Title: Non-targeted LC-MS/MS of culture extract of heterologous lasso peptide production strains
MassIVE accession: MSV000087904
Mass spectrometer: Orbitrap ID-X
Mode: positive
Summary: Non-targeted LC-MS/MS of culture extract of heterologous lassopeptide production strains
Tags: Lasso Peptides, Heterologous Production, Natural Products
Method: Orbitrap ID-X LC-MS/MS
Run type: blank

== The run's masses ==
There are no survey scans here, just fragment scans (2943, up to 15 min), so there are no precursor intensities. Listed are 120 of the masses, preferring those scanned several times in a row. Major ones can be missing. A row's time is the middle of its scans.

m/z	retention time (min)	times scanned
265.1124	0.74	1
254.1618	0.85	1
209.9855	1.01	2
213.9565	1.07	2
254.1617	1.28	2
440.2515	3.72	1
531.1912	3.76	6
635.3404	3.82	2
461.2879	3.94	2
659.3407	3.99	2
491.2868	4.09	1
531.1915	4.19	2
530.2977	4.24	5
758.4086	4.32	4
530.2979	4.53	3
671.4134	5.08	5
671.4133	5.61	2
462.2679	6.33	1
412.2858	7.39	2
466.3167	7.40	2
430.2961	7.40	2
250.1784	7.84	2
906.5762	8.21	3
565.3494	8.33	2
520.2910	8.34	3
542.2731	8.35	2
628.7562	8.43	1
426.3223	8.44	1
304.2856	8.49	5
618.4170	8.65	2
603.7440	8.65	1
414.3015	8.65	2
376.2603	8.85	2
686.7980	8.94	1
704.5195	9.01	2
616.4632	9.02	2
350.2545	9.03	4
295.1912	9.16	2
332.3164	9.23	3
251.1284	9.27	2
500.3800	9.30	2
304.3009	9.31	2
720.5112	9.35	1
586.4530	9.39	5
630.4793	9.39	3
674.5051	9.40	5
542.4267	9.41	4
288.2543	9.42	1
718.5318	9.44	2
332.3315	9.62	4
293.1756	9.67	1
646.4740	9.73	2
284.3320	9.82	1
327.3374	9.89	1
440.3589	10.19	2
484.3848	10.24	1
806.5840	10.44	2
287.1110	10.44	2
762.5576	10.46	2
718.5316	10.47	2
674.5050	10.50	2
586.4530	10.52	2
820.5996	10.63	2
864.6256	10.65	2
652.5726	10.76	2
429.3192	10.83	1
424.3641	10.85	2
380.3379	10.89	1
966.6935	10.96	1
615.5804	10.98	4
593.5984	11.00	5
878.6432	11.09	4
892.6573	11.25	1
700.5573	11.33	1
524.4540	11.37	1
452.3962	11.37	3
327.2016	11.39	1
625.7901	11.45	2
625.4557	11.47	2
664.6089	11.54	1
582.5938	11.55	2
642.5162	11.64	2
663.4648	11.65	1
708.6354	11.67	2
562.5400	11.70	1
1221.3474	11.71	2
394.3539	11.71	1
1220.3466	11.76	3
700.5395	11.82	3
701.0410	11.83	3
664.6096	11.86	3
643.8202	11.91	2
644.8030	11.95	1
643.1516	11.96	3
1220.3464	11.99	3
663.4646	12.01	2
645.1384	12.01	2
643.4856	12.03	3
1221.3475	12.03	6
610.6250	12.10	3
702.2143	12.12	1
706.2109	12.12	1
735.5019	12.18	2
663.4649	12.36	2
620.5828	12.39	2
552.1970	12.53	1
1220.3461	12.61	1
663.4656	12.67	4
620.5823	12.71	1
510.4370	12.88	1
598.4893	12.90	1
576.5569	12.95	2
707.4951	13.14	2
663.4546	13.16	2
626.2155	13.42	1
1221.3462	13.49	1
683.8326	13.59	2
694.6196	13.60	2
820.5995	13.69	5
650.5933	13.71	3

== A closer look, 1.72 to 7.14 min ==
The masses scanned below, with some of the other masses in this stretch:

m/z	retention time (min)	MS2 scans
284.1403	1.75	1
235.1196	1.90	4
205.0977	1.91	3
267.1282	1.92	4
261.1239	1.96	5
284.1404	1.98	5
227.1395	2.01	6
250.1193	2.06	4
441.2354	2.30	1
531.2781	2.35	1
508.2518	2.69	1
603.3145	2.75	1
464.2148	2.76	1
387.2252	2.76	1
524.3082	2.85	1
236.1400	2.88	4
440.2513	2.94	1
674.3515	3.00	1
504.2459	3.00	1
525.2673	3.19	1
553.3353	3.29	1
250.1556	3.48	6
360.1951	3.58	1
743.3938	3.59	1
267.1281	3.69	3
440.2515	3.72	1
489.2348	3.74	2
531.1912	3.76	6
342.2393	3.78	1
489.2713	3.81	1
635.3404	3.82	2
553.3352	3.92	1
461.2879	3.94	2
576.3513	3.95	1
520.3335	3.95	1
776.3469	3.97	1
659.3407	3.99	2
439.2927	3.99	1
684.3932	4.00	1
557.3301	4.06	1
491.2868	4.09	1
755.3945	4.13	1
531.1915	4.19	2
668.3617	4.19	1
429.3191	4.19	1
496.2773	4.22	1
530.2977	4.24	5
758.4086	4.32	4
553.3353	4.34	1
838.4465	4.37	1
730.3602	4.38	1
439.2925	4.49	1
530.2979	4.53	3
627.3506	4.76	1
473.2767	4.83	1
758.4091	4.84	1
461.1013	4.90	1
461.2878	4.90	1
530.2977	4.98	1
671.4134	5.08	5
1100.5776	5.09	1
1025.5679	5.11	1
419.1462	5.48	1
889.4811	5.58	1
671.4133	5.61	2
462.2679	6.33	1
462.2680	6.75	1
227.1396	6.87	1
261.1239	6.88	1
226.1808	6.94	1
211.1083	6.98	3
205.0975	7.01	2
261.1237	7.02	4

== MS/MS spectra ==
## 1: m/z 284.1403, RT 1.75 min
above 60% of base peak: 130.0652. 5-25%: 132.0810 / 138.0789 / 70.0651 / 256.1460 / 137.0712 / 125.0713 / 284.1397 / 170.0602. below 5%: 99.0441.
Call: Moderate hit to cyclo(L-Trp-L-Pro), O=C1NC(Cc2c[nH]c3ccccc23)C(=O)N2CCCC12; C16H17N3O2 as [M+H]+. The formula is firmer than the structure.
Peak assignments: 70.0651 C4H8N+ | 125.0713 C6H9N2O+ (loss of C10H9NO) | 130.0652 C9H8N+ (loss of C7H10N2O2) | 132.0810 C9H10N+ (loss of C7H8N2O2) | 170.0602 C11H8NO+ (loss of C5H10N2O) | 284.1397 C16H18N3O2+ precursor

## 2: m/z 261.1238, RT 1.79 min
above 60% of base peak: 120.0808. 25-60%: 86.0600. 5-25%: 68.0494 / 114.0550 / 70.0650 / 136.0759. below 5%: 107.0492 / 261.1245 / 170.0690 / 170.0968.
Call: Likely formula C14H16N2O3 ([M+H]+, ion C14H17N2O3+). (p = 0.94). Likely class: Carboxylic acids and derivatives.
Peak assignments: 68.0494 C4H6N+ (loss of C10H11NO3) | 70.0650 C4H8N+ (loss of C10H9NO3) | 86.0600 C4H8NO+ (loss of C10H9NO2) | 107.0492 C7H7O+ (loss of C7H10N2O2) | 114.0550 C5H8NO2+ (loss of C9H9NO) | 120.0808 C8H10N+ (loss of C6H7NO3) | 136.0759 C8H10NO+ (loss of C6H7NO2) | 261.1245 C14H17N2O3+ precursor

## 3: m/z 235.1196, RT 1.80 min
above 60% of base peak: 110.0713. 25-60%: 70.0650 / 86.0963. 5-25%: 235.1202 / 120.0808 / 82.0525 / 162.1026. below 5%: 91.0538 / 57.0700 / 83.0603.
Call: Level 3: C11H14N4O2 | [M+H]+ | Cyclo(his-pro) or isomer | O=C1NC(Cc2cnc[nH]2)C(=O)N2CCCC12.
Peak assignments: 70.0650 C4H8N+ (loss of C7H7N3O2) | 83.0603 C4H7N2+ (loss of C7H8N2O2) | 110.0713 C5H8N3+ (loss of C6H7NO2) | 162.1026 C9H12N3+ (loss of C2H3NO2) | 235.1202 C11H15N4O2+ precursor

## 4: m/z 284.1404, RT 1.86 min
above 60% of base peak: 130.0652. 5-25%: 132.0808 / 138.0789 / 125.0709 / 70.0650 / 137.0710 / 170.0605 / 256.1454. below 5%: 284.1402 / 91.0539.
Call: Level 3: C16H17N3O2 | [M+H]+ | cyclo(L-Trp-L-Pro) or isomer | O=C1NC(Cc2c[nH]c3ccccc23)C(=O)N2CCCC12.
Peak assignments: 70.0650 C4H8N+ | 125.0709 C6H9N2O+ (loss of C10H9NO) | 130.0652 C9H8N+ (loss of C7H10N2O2) | 132.0808 C9H10N+ (loss of C7H8N2O2) | 170.0605 C11H8NO+ (loss of C5H10N2O) | 284.1402 C16H18N3O2+ precursor

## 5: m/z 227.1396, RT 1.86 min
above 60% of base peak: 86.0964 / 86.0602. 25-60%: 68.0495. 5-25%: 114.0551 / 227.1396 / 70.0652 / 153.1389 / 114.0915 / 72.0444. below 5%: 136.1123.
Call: Formula C11H18N2O3, ion [M+H]+. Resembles cyclo(L-Leu-L-4-Hyp) (CC(C)CC1NC(=O)C2CC(O)CN2C1=O) but not peak for peak; possibly an isomer.
Peak assignments: 68.0495 C4H6N+ (loss of C7H13NO3) | 86.0602 C4H8NO+ (loss of C7H11NO2) | 86.0964 C5H12N+ (loss of C6H7NO3) | 114.0551 C5H8NO2+ (loss of C6H11NO) | 114.0915 C6H12NO+ (loss of C5H7NO2) | 136.1123 C9H14N+ (loss of C2H5NO3) | 153.1389 C9H17N2+ (loss of C2H2O3) | 227.1396 C11H19N2O3+ precursor

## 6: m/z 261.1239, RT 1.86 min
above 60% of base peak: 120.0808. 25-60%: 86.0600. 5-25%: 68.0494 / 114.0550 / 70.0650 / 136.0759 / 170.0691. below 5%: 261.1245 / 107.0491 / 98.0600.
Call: Likely formula C14H16N2O3 ([M+H]+, ion C14H17N2O3+). (p = 0.94).
Peak assignments: 68.0494 C4H6N+ (loss of C10H11NO3) | 70.0650 C4H8N+ (loss of C10H9NO3) | 86.0600 C4H8NO+ (loss of C10H9NO2) | 107.0491 C7H7O+ (loss of C7H10N2O2) | 114.0550 C5H8NO2+ (loss of C9H9NO) | 120.0808 C8H10N+ (loss of C6H7NO3) | 136.0759 C8H10NO+ (loss of C6H7NO2) | 261.1245 C14H17N2O3+ precursor

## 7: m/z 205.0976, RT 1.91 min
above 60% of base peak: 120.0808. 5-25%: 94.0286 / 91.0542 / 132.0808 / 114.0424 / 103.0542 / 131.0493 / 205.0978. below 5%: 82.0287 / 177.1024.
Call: The ion is C11H13N2O2+. (p = 1.00).
Peak assignments: 91.0542 C7H7+ (loss of C4H6N2O2) | 94.0286 C5H4NO+ (loss of C6H9NO) | 103.0542 C8H7+ (loss of C3H6N2O2) | 120.0808 C8H10N+ (loss of C3H3NO2) | 131.0493 C9H7O+ (loss of C2H6N2O) | 132.0808 C9H10N+ (loss of C2H3NO2) | 205.0978 C11H13N2O2+ precursor

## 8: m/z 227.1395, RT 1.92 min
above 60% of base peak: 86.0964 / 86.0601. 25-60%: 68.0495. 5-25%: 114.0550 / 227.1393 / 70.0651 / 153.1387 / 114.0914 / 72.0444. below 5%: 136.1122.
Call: Tentative: cyclo(L-Leu-L-4-Hyp) (C11H18N2O3, [M+H]+), CC(C)CC1NC(=O)C2CC(O)CN2C1=O, or a close isomer.
Peak assignments: 68.0495 C4H6N+ (loss of C7H13NO3) | 86.0601 C4H8NO+ (loss of C7H11NO2) | 86.0964 C5H12N+ (loss of C6H7NO3) | 114.0550 C5H8NO2+ (loss of C6H11NO) | 114.0914 C6H12NO+ (loss of C5H7NO2) | 136.1122 C9H14N+ (loss of C2H5NO3) | 153.1387 C9H17N2+ (loss of C2H2O3) | 227.1393 C11H19N2O3+ precursor

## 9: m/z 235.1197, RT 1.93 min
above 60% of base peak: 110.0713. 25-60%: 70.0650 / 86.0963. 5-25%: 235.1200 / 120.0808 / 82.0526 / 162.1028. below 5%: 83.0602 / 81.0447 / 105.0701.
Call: Tentative: Cyclo(his-pro) (C11H14N4O2, [M+H]+), O=C1NC(Cc2cnc[nH]2)C(=O)N2CCCC12, or a close isomer.
Peak assignments: 70.0650 C4H8N+ (loss of C7H7N3O2) | 81.0447 C4H5N2+ (loss of C7H10N2O2) | 83.0602 C4H7N2+ (loss of C7H8N2O2) | 110.0713 C5H8N3+ (loss of C6H7NO2) | 162.1028 C9H12N3+ (loss of C2H3NO2) | 235.1200 C11H15N4O2+ precursor

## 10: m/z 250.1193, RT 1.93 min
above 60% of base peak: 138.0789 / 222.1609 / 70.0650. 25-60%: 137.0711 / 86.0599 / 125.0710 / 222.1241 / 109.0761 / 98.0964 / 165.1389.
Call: The ion is C12H16N3O3+. This ion alone may not settle the call. (p = 0.96).
Peak assignments: 70.0650 C4H8N+ (loss of C8H8N2O3) | 86.0599 C4H8NO+ (loss of C8H8N2O2) | 98.0964 C6H12N+ (loss of C6H4N2O3) | 109.0761 C6H9N2+ (loss of C6H7NO3) | 125.0710 C6H9N2O+ (loss of C6H7NO2) | 137.0711 C7H9N2O+ (loss of C5H7NO2) | 138.0789 C7H10N2O+• | 222.1241 C11H16N3O2+ (loss of CO)

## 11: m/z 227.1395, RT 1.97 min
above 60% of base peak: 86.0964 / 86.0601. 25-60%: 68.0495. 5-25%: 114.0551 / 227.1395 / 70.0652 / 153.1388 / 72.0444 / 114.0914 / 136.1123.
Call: Formula C11H18N2O3, ion [M+H]+. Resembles cyclo(L-Leu-L-4-Hyp) (CC(C)CC1NC(=O)C2CC(O)CN2C1=O) but not peak for peak; possibly an isomer.
Peak assignments: 68.0495 C4H6N+ (loss of C7H13NO3) | 70.0652 C4H8N+ (loss of C7H11NO3) | 72.0444 C3H6NO+ (loss of C8H13NO2) | 86.0601 C4H8NO+ (loss of C7H11NO2) | 86.0964 C5H12N+ (loss of C6H7NO3) | 114.0551 C5H8NO2+ (loss of C6H11NO) | 114.0914 C6H12NO+ (loss of C5H7NO2) | 136.1123 C9H14N+ (loss of C2H5NO3) | 153.1388 C9H17N2+ (loss of C2H2O3) | 227.1395 C11H19N2O3+ precursor

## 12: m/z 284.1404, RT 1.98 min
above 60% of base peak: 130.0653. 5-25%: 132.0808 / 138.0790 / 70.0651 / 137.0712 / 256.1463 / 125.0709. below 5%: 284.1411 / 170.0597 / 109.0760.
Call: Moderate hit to cyclo(L-Trp-L-Pro), O=C1NC(Cc2c[nH]c3ccccc23)C(=O)N2CCCC12; C16H17N3O2 as [M+H]+. The formula is firmer than the structure.
Peak assignments: 70.0651 C4H8N+ | 125.0709 C6H9N2O+ (loss of C10H9NO) | 130.0653 C9H8N+ (loss of C7H10N2O2) | 132.0808 C9H10N+ (loss of C7H8N2O2) | 170.0597 C11H8NO+ (loss of C5H10N2O) | 284.1411 C16H18N3O2+ precursor

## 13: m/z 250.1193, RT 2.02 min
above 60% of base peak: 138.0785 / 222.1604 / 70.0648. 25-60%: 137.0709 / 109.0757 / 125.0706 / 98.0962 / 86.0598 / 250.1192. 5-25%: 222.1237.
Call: The ion is C12H16N3O3+. This ion alone may not settle the call. (p = 0.90).
Peak assignments: 70.0648 C4H8N+ (loss of C8H8N2O3) | 86.0598 C4H8NO+ (loss of C8H8N2O2) | 98.0962 C6H12N+ (loss of C6H4N2O3) | 109.0757 C6H9N2+ (loss of C6H7NO3) | 125.0706 C6H9N2O+ (loss of C6H7NO2) | 137.0709 C7H9N2O+ (loss of C5H7NO2) | 138.0785 C7H10N2O+• | 222.1237 C11H16N3O2+ (loss of CO) | 250.1192 C12H16N3O3+ precursor

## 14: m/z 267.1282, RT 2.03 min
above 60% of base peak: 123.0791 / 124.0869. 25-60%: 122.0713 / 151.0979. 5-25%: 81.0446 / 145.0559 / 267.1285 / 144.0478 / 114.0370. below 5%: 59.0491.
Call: Tentative composition C12H19N4OS+. (p = 0.83).
Peak assignments: 59.0491 C3H7O+ | 81.0446 C4H5N2+ (loss of C8H14N2OS) | 114.0370 C5H8NS+ (loss of C7H11N3O) | 122.0713 C6H8N3+ (loss of C6H11NOS) | 123.0791 C6H9N3+• | 124.0869 C6H10N3+ (loss of C6H9NOS) | 144.0478 C6H10NOS+ (loss of C6H9N3) | 151.0979 C7H11N4+ (loss of C5H8OS) | 267.1285 C12H19N4OS+ precursor

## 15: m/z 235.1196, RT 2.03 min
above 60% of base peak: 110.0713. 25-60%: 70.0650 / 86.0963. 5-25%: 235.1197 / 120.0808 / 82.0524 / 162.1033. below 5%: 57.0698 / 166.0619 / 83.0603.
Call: C11H14N4O2, [M+H]+: Cyclo(his-pro) or an isomer (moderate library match). O=C1NC(Cc2cnc[nH]2)C(=O)N2CCCC12.
Peak assignments: 70.0650 C4H8N+ (loss of C7H7N3O2) | 83.0603 C4H7N2+ (loss of C7H8N2O2) | 110.0713 C5H8N3+ (loss of C6H7NO2) | 162.1033 C9H12N3+ (loss of C2H3NO2) | 166.0619 C7H8N3O2+ (loss of C4H7N) | 235.1197 C11H15N4O2+ precursor

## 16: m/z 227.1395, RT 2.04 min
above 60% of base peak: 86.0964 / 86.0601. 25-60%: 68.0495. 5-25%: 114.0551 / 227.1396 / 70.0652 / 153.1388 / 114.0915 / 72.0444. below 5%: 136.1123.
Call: C11H18N2O3, [M+H]+: cyclo(L-Leu-L-4-Hyp) or an isomer (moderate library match). CC(C)CC1NC(=O)C2CC(O)CN2C1=O.
Peak assignments: 68.0495 C4H6N+ (loss of C7H13NO3) | 70.0652 C4H8N+ (loss of C7H11NO3) | 72.0444 C3H6NO+ (loss of C8H13NO2) | 86.0601 C4H8NO+ (loss of C7H11NO2) | 86.0964 C5H12N+ (loss of C6H7NO3) | 114.0551 C5H8NO2+ (loss of C6H11NO) | 114.0915 C6H12NO+ (loss of C5H7NO2) | 136.1123 C9H14N+ (loss of C2H5NO3) | 153.1388 C9H17N2+ (loss of C2H2O3) | 227.1396 C11H19N2O3+ precursor

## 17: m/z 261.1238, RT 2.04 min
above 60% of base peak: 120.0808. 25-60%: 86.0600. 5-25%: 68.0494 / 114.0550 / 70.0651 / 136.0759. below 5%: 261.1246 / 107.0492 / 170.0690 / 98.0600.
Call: Likely formula C14H16N2O3 ([M+H]+, ion C14H17N2O3+). (p = 0.94). Likely class: Carboxylic acids and derivatives.
Peak assignments: 68.0494 C4H6N+ (loss of C10H11NO3) | 70.0651 C4H8N+ (loss of C10H9NO3) | 86.0600 C4H8NO+ (loss of C10H9NO2) | 107.0492 C7H7O+ (loss of C7H10N2O2) | 114.0550 C5H8NO2+ (loss of C9H9NO) | 120.0808 C8H10N+ (loss of C6H7NO3) | 136.0759 C8H10NO+ (loss of C6H7NO2) | 261.1246 C14H17N2O3+ precursor

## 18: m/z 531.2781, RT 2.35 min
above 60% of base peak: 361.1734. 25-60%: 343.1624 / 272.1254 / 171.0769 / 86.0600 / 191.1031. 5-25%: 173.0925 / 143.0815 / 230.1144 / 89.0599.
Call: Likely formula C22H38N6O9 ([M+H]+, ion C22H39N6O9+). (p = 0.86).
Peak assignments: 86.0600 C4H8NO+ | 89.0599 C4H9O2+ | 143.0815 C6H11N2O2+ | 171.0769 C7H11N2O3+ | 173.0925 C7H13N2O3+ | 272.1254 C13H20O6+• | 343.1624 C16H25NO7+• | 361.1734 C16H27NO8+•

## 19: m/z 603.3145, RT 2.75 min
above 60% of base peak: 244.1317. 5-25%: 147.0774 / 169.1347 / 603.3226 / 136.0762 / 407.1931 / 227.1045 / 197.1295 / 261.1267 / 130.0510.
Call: [M+H]+ of C29H42N6O8; probably CC(C)C(N)C(=O)N1CCCC1C(=O)NC(Cc1ccc(O)cc1)C(=O)N1CCCC1C(=O)NC(CCC(N)=O)C(=O)O or a near isomer. (p = 0.77).
Peak assignments: 136.0762 C8H10NO+ | 227.1045 C11H11N6+ | 244.1317 C13H16N4O+• | 261.1267 C19H17O+ | 407.1931 C19H27N4O6+ (loss of C10H16N2O2)

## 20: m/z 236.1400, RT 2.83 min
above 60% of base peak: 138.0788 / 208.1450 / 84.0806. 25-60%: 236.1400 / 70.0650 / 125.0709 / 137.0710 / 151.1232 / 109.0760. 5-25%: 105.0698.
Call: The ion is C12H18N3O2+. A better scan would help confirm this. (p = 0.94).
Peak assignments: 70.0650 C4H8N+ (loss of C8H10N2O2) | 84.0806 C5H10N+ (loss of C7H8N2O2) | 105.0698 C8H9+ (loss of C4H9N3O2) | 109.0760 C6H9N2+ (loss of C6H9NO2) | 125.0709 C6H9N2O+ (loss of C6H9NO) | 137.0710 C7H9N2O+ (loss of C5H9NO) | 138.0788 C7H10N2O+• | 151.1232 C9H15N2+ (loss of C3H3NO2) | 208.1450 C11H18N3O+ (loss of CO) | 236.1400 C12H18N3O2+ precursor

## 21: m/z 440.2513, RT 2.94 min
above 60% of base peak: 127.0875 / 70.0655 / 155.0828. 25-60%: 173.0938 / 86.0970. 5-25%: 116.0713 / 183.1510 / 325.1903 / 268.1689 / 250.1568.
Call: Tentatively CC(C)CC(NC(=O)C1CCCN1C(=O)CN)C(=O)NCC(=O)N1CCCC1C(=O)O or a related isomer (C20H33N5O6, [M+H]+). (p = 0.52).
Peak assignments: 70.0655 C4H8N+ | 86.0970 C5H12N+ | 116.0713 C5H10NO2+ | 127.0875 C6H11N2O+ | 173.0938 C10H11N3+• | 250.1568 C15H22O3+• | 268.1689 C18H22NO+ | 325.1903 C18H23N5O+•
Ranked candidates for C20H33N5O6 [M+H]+: CC(C)CC(NC(=O)C1CCCN1C(=O)CN)C(=O)NCC(=O)N1CCCC1C(=O)O: 33% | CCC(C)C(NC(=O)C1CCCN1C(=O)CN)C(=O)NCC(=O)N1CCCC1C(=O)O: 14% | other: 53%

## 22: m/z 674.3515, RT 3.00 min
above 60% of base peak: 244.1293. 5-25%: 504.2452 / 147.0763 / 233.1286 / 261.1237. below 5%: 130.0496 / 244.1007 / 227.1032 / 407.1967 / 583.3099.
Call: Tentatively CC(N)C(=O)NC(C(=O)N1CCCC1C(=O)NC(Cc1ccc(O)cc1)C(=O)N1CCCC1C(=O)NC(CCC(N)=O)C(=O)O)C(C)C or a related isomer (C32H47N7O9, [M+H]+). (p = 0.51).
Peak assignments: 130.0496 C5H8NO3+ | 147.0763 C5H11N2O3+ | 233.1286 C13H17N2O2+ | 244.1293 C10H18N3O4+ | 261.1237 C14H17N2O3+ | 504.2452 C24H34N5O7+ (loss of C8H14N2O2)

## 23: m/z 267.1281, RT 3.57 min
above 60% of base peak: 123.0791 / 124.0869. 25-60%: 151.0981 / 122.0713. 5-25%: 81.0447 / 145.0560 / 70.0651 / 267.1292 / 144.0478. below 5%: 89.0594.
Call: Tentative composition C12H19N4OS+. (p = 0.83).
Peak assignments: 70.0651 C4H8N+ (loss of C8H11N3OS) | 81.0447 C4H5N2+ (loss of C8H14N2OS) | 122.0713 C6H8N3+ (loss of C6H11NOS) | 123.0791 C6H9N3+• | 124.0869 C6H10N3+ (loss of C6H9NOS) | 144.0478 C6H10NOS+ (loss of C6H9N3) | 151.0981 C7H11N4+ (loss of C5H8OS) | 267.1292 C12H19N4OS+ precursor

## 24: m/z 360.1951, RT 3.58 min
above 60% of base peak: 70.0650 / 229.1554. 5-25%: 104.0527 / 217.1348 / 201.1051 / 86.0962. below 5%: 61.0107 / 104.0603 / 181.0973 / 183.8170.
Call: Likely formula C16H29N3O4S ([M+H]+, ion C16H30N3O4S+). (p = 0.89).
Peak assignments: 61.0107 C2H5S+ | 70.0650 C4H8N+ | 86.0962 C5H12N+ | 104.0527 C4H10NS+ | 201.1051 C9H17N2OS+ (loss of C7H13NO3) | 229.1554 C11H21N2O3+ (loss of C5H9NOS)
Ranked candidates for C16H29N3O4S [M+H]+: Met-Pro-Leu, CSCCC(N)C(=O)N1CCCC1C(=O)NC(CC(C)C)C(=O)O: 20% | Met-Pro-Ile, CCC(C)C(NC(=O)C1CCCN1C(=O)C(N)CCSC)C(=O)O: 17% | other: 63%

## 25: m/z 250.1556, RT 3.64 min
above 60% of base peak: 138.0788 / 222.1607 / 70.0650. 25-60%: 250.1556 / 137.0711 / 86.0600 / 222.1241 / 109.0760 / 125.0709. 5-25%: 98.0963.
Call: Tentative composition C13H20N3O2+. (p = 0.59).
Peak assignments: 70.0650 C4H8N+ (loss of C9H12N2O2) | 86.0600 C4H8NO+ (loss of C9H12N2O) | 98.0963 C6H12N+ (loss of C7H8N2O2) | 109.0760 C6H9N2+ (loss of C7H11NO2) | 125.0709 C6H9N2O+ (loss of C7H11NO) | 137.0711 C7H9N2O+ (loss of C6H11NO) | 138.0788 C7H10N2O+• | 222.1241 C11H16N3O2+ (loss of C2H4) | 222.1607 C12H20N3O+ (loss of CO) | 250.1556 C13H20N3O2+ precursor

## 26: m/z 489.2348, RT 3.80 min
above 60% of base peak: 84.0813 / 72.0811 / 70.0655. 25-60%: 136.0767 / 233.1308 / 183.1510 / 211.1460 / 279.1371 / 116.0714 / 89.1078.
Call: [M+H]+ of C24H32N4O7; best candidate, uncertain: Cepaciachelin, NCCCCNC(=O)C(CCCCNC(=O)c1cccc(O)c1O)NC(=O)c1cccc(O)c1O. A better scan would help confirm this. (p = 0.68).
Peak assignments: 70.0655 C4H8N+ | 72.0811 C4H10N+ | 84.0813 C5H10N+ | 89.1078 C4H13N2+ | 116.0714 C5H10NO2+ | 279.1371 C19H19O2+
Ranked candidates for C24H32N4O7 [M+H]+: Cepaciachelin, NCCCCNC(=O)C(CCCCNC(=O)c1cccc(O)c1O)NC(=O)c1cccc(O)c1O: 68% | other: 32%

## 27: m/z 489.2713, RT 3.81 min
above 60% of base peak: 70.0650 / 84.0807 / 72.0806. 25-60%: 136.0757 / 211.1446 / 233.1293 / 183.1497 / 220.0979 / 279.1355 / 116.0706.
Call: Tentatively CC(C)CC(N)C(=O)N1CCCC1C(=O)NC(Cc1ccc(O)cc1)C(=O)N1CCCC1C(=O)O or a related isomer (C25H36N4O6, [M+H]+). A better scan would help confirm this. (p = 0.51).
Peak assignments: 70.0650 C4H8N+ | 72.0806 C4H10N+ | 84.0807 C5H10N+ | 116.0706 C5H10NO2+ | 136.0757 C8H10NO+ | 183.1497 C10H19N2O+ | 211.1446 C11H19N2O2+ | 233.1293 C13H17N2O2+ | 279.1355 C17H17N3O+•

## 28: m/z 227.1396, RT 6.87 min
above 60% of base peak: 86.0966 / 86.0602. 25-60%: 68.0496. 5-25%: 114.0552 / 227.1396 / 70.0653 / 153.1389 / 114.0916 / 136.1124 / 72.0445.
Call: cyclo(L-Leu-L-4-Hyp), C11H18N2O3, [M+H]+, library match (level 2). SMILES CC(C)CC1NC(=O)C2CC(O)CN2C1=O Regioisomers cannot be ruled out by MS2.
Peak assignments: 68.0496 C4H6N+ (loss of C7H13NO3) | 70.0653 C4H8N+ (loss of C7H11NO3) | 72.0445 C3H6NO+ (loss of C8H13NO2) | 86.0602 C4H8NO+ (loss of C7H11NO2) | 86.0966 C5H12N+ (loss of C6H7NO3) | 114.0552 C5H8NO2+ (loss of C6H11NO) | 114.0916 C6H12NO+ (loss of C5H7NO2) | 136.1124 C9H14N+ (loss of C2H5NO3) | 153.1389 C9H17N2+ (loss of C2H2O3) | 227.1396 C11H19N2O3+ precursor

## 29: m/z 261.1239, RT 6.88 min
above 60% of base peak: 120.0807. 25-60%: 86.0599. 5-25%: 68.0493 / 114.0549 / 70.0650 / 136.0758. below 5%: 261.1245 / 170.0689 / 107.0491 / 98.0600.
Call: Likely formula C14H16N2O3 ([M+H]+, ion C14H17N2O3+). (p = 0.94).
Peak assignments: 68.0493 C4H6N+ (loss of C10H11NO3) | 70.0650 C4H8N+ (loss of C10H9NO3) | 86.0599 C4H8NO+ (loss of C10H9NO2) | 107.0491 C7H7O+ (loss of C7H10N2O2) | 114.0549 C5H8NO2+ (loss of C9H9NO) | 120.0807 C8H10N+ (loss of C6H7NO3) | 136.0758 C8H10NO+ (loss of C6H7NO2) | 261.1245 C14H17N2O3+ precursor

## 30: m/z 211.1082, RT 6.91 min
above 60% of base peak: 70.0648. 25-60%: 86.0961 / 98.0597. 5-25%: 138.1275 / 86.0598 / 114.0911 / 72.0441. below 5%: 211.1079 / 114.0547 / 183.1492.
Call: Likely formula C10H14N2O3 ([M+H]+, ion C10H15N2O3+). (p = 0.98). Likely class: Carboxylic acids and derivatives.
Peak assignments: 70.0648 C4H8N+ (loss of C6H7NO3) | 72.0441 C3H6NO+ (loss of C7H9NO2) | 86.0598 C4H8NO+ (loss of C6H7NO2) | 86.0961 C5H12N+ (loss of C5H3NO3) | 98.0597 C5H8NO+ (loss of C5H7NO2) | 114.0911 C6H12NO+ (loss of C4H3NO2) | 211.1079 C10H15N2O3+ precursor
Ranked candidates for C10H14N2O3 [M+H]+: Cyclic-Pro-hyp, O=C1C2CC(O)CN2C(=O)C2CCCN12: 35% | other: 65%

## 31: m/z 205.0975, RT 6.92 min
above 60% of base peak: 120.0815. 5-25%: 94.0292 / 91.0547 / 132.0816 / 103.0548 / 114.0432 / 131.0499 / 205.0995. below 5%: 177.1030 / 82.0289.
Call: Likely formula C11H12N2O2 ([M+H]+, ion C11H13N2O2+). (p = 0.96).
Peak assignments: 91.0547 C7H7+ (loss of C4H6N2O2) | 94.0292 C5H4NO+ (loss of C6H9NO) | 103.0548 C8H7+ (loss of C3H6N2O2) | 120.0815 C8H10N+ (loss of C3H3NO2) | 131.0499 C9H7O+ (loss of C2H6N2O) | 132.0816 C9H10N+ (loss of C2H3NO2) | 205.0995 C11H13N2O2+ precursor
Ranked candidates for C11H12N2O2 [M+H]+: O=C1CNC(=O)C(Cc2ccccc2)N1: 34% | other: 66%

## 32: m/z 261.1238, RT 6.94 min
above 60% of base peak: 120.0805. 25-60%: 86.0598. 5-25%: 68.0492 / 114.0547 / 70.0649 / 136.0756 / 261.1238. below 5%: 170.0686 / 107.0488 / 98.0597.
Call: Likely formula C14H16N2O3 ([M+H]+, ion C14H17N2O3+). (p = 0.94).
Peak assignments: 68.0492 C4H6N+ (loss of C10H11NO3) | 70.0649 C4H8N+ (loss of C10H9NO3) | 86.0598 C4H8NO+ (loss of C10H9NO2) | 107.0488 C7H7O+ (loss of C7H10N2O2) | 114.0547 C5H8NO2+ (loss of C9H9NO) | 120.0805 C8H10N+ (loss of C6H7NO3) | 136.0756 C8H10NO+ (loss of C6H7NO2) | 261.1238 C14H17N2O3+ precursor

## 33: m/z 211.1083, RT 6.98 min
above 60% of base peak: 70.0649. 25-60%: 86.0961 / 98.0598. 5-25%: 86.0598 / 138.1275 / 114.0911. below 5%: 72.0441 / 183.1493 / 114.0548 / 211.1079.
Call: Likely formula C10H14N2O3 ([M+H]+, ion C10H15N2O3+). (p = 0.98).
Peak assignments: 70.0649 C4H8N+ (loss of C6H7NO3) | 72.0441 C3H6NO+ (loss of C7H9NO2) | 86.0598 C4H8NO+ (loss of C6H7NO2) | 86.0961 C5H12N+ (loss of C5H3NO3) | 98.0598 C5H8NO+ (loss of C5H7NO2) | 114.0911 C6H12NO+ (loss of C4H3NO2) | 211.1079 C10H15N2O3+ precursor
Ranked candidates for C10H14N2O3 [M+H]+: Cyclic-Pro-hyp, O=C1C2CC(O)CN2C(=O)C2CCCN12: 35% | other: 65%

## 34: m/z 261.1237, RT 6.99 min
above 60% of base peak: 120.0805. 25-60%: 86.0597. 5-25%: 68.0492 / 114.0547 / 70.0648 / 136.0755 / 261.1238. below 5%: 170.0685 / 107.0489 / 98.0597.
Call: Likely formula C14H16N2O3 ([M+H]+, ion C14H17N2O3+). (p = 0.94). Likely class: Carboxylic acids and derivatives.
Peak assignments: 68.0492 C4H6N+ (loss of C10H11NO3) | 70.0648 C4H8N+ (loss of C10H9NO3) | 86.0597 C4H8NO+ (loss of C10H9NO2) | 107.0489 C7H7O+ (loss of C7H10N2O2) | 114.0547 C5H8NO2+ (loss of C9H9NO) | 120.0805 C8H10N+ (loss of C6H7NO3) | 136.0755 C8H10NO+ (loss of C6H7NO2) | 261.1238 C14H17N2O3+ precursor

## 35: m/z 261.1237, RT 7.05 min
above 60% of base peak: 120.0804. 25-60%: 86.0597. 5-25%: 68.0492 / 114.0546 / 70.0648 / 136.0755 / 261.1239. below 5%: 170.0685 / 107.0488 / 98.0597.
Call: Likely formula C14H16N2O3 ([M+H]+, ion C14H17N2O3+). (p = 0.93).
Peak assignments: 68.0492 C4H6N+ (loss of C10H11NO3) | 70.0648 C4H8N+ (loss of C10H9NO3) | 86.0597 C4H8NO+ (loss of C10H9NO2) | 107.0488 C7H7O+ (loss of C7H10N2O2) | 114.0546 C5H8NO2+ (loss of C9H9NO) | 120.0804 C8H10N+ (loss of C6H7NO3) | 136.0755 C8H10NO+ (loss of C6H7NO2) | 261.1239 C14H17N2O3+ precursor

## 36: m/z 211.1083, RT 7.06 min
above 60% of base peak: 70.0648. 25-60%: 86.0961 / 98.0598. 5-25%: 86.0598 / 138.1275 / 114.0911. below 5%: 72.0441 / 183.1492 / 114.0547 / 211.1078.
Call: Likely formula C10H14N2O3 ([M+H]+, ion C10H15N2O3+). (p = 0.98). Likely class: Carboxylic acids and derivatives.
Peak assignments: 70.0648 C4H8N+ (loss of C6H7NO3) | 72.0441 C3H6NO+ (loss of C7H9NO2) | 86.0598 C4H8NO+ (loss of C6H7NO2) | 86.0961 C5H12N+ (loss of C5H3NO3) | 98.0598 C5H8NO+ (loss of C5H7NO2) | 114.0911 C6H12NO+ (loss of C4H3NO2) | 211.1078 C10H15N2O3+ precursor
Ranked candidates for C10H14N2O3 [M+H]+: Cyclic-Pro-hyp, O=C1C2CC(O)CN2C(=O)C2CCCN12: 35% | other: 65%

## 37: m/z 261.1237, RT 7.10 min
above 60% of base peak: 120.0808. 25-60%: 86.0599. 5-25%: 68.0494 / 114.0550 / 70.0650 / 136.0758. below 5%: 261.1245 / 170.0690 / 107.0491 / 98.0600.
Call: Likely formula C14H16N2O3 ([M+H]+, ion C14H17N2O3+). (p = 0.93). Likely class: Carboxylic acids and derivatives.
Peak assignments: 68.0494 C4H6N+ (loss of C10H11NO3) | 70.0650 C4H8N+ (loss of C10H9NO3) | 86.0599 C4H8NO+ (loss of C10H9NO2) | 114.0550 C5H8NO2+ (loss of C9H9NO) | 120.0808 C8H10N+ (loss of C6H7NO3) | 136.0758 C8H10NO+ (loss of C6H7NO2) | 261.1245 C14H17N2O3+ precursor

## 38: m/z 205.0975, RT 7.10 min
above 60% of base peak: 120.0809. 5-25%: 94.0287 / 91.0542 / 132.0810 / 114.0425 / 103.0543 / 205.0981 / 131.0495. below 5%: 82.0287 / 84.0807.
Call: Likely formula C11H12N2O2 ([M+H]+, ion C11H13N2O2+). (p = 0.96).
Peak assignments: 91.0542 C7H7+ (loss of C4H6N2O2) | 94.0287 C5H4NO+ (loss of C6H9NO) | 103.0543 C8H7+ (loss of C3H6N2O2) | 120.0809 C8H10N+ (loss of C3H3NO2) | 131.0495 C9H7O+ (loss of C2H6N2O) | 132.0810 C9H10N+ (loss of C2H3NO2) | 205.0981 C11H13N2O2+ precursor
Ranked candidates for C11H12N2O2 [M+H]+: O=C1CNC(=O)C(Cc2ccccc2)N1: 34% | other: 66%

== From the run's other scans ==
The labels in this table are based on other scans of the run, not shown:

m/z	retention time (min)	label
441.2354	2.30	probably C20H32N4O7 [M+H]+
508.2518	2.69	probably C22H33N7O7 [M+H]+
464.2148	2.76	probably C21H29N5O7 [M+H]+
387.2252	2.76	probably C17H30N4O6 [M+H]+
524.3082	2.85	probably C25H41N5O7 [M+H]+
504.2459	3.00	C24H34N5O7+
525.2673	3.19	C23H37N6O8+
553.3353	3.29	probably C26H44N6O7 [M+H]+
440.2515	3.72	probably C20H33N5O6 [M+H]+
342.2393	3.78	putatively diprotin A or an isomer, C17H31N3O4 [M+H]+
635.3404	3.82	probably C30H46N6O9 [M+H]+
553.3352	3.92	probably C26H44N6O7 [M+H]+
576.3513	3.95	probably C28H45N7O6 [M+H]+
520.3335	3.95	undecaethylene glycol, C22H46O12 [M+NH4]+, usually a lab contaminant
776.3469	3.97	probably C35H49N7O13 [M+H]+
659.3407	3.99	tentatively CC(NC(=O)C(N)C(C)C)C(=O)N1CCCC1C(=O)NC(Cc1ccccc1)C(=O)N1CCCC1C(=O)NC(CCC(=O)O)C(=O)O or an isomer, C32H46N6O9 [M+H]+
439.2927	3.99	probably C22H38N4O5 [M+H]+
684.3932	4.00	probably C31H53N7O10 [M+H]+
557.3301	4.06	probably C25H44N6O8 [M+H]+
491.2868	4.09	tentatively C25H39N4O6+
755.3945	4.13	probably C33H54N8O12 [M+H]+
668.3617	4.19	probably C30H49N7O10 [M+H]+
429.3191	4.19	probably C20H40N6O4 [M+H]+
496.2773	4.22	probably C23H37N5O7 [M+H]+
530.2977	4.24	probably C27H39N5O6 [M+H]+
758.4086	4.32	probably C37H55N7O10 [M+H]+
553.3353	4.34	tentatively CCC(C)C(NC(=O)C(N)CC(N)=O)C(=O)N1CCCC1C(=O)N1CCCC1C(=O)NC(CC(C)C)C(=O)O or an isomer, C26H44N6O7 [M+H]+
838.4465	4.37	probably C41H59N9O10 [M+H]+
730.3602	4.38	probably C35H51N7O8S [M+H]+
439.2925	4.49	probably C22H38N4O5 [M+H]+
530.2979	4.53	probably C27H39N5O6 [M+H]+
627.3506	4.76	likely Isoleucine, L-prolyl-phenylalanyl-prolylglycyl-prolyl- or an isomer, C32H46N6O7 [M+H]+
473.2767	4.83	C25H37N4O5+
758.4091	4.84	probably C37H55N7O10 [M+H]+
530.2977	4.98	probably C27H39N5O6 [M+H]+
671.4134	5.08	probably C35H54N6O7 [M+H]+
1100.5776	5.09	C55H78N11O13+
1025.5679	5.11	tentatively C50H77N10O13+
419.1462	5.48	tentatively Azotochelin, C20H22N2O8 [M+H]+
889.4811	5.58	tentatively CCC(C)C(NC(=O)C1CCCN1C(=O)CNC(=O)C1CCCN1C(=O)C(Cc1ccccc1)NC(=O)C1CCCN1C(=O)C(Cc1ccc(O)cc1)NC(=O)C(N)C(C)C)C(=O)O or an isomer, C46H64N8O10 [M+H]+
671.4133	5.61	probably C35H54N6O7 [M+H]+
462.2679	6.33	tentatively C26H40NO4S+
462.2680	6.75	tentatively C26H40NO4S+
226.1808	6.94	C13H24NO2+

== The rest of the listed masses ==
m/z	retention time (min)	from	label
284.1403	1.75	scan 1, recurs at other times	tentatively cyclo(L-Trp-L-Pro) or an isomer, C16H17N3O2 [M+H]+ (perhaps background, or a peak's tail)
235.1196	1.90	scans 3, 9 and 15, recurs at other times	tentatively Cyclo(his-pro) or an isomer, C11H14N4O2 [M+H]+ (perhaps background, or a peak's tail)
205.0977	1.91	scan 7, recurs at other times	C11H13N2O2+ (perhaps background, or a peak's tail)
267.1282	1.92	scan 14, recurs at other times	tentatively C12H19N4OS+ (perhaps background, or a peak's tail)
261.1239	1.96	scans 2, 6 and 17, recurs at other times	probably C14H16N2O3 [M+H]+ (perhaps background, or a peak's tail)
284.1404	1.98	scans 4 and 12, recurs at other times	tentatively cyclo(L-Trp-L-Pro) or an isomer, C16H17N3O2 [M+H]+ (perhaps background, or a peak's tail)
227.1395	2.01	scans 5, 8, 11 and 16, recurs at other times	tentatively cyclo(L-Leu-L-4-Hyp) or an isomer, C11H18N2O3 [M+H]+ (perhaps background, or a peak's tail)
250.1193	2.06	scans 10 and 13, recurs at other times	probably C12H16N3O3+ (perhaps background, or a peak's tail)
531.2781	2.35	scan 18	probably C22H38N6O9 [M+H]+
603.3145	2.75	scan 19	likely CC(C)C(N)C(=O)N1CCCC1C(=O)NC(Cc1ccc(O)cc1)C(=O)N1CCCC1C(=O)NC(CCC(N)=O)C(=O)O or an isomer, C29H42N6O8 [M+H]+
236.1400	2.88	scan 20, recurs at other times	probably C12H18N3O2+ (perhaps background, or a peak's tail)
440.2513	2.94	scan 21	tentatively CC(C)CC(NC(=O)C1CCCN1C(=O)CN)C(=O)NCC(=O)N1CCCC1C(=O)O or an isomer, C20H33N5O6 [M+H]+
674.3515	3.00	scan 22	tentatively CC(N)C(=O)NC(C(=O)N1CCCC1C(=O)NC(Cc1ccc(O)cc1)C(=O)N1CCCC1C(=O)NC(CCC(N)=O)C(=O)O)C(C)C or an isomer, C32H47N7O9 [M+H]+
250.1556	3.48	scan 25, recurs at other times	tentatively C13H20N3O2+ (perhaps background, or a peak's tail)
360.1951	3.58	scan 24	probably C16H29N3O4S [M+H]+
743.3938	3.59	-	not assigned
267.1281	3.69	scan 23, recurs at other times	tentatively C12H19N4OS+ (perhaps background, or a peak's tail)
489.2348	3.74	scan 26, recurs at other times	tentatively Cepaciachelin, C24H32N4O7 [M+H]+ (perhaps background, or a peak's tail)
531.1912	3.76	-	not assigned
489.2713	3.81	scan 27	tentatively CC(C)CC(N)C(=O)N1CCCC1C(=O)NC(Cc1ccc(O)cc1)C(=O)N1CCCC1C(=O)O or an isomer, C25H36N4O6 [M+H]+
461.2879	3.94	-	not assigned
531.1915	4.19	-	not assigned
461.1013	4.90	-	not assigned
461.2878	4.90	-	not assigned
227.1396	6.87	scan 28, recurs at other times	putatively cyclo(L-Leu-L-4-Hyp) or an isomer, C11H18N2O3 [M+H]+ (perhaps background, or a peak's tail)
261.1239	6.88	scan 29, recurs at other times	probably C14H16N2O3 [M+H]+ (perhaps background, or a peak's tail)
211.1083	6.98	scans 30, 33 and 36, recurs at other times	probably C10H14N2O3 [M+H]+ (perhaps background, or a peak's tail)
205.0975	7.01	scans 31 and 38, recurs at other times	probably C11H12N2O2 [M+H]+ (perhaps background, or a peak's tail)
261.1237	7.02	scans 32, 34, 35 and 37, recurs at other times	probably C14H16N2O3 [M+H]+ (perhaps background, or a peak's tail)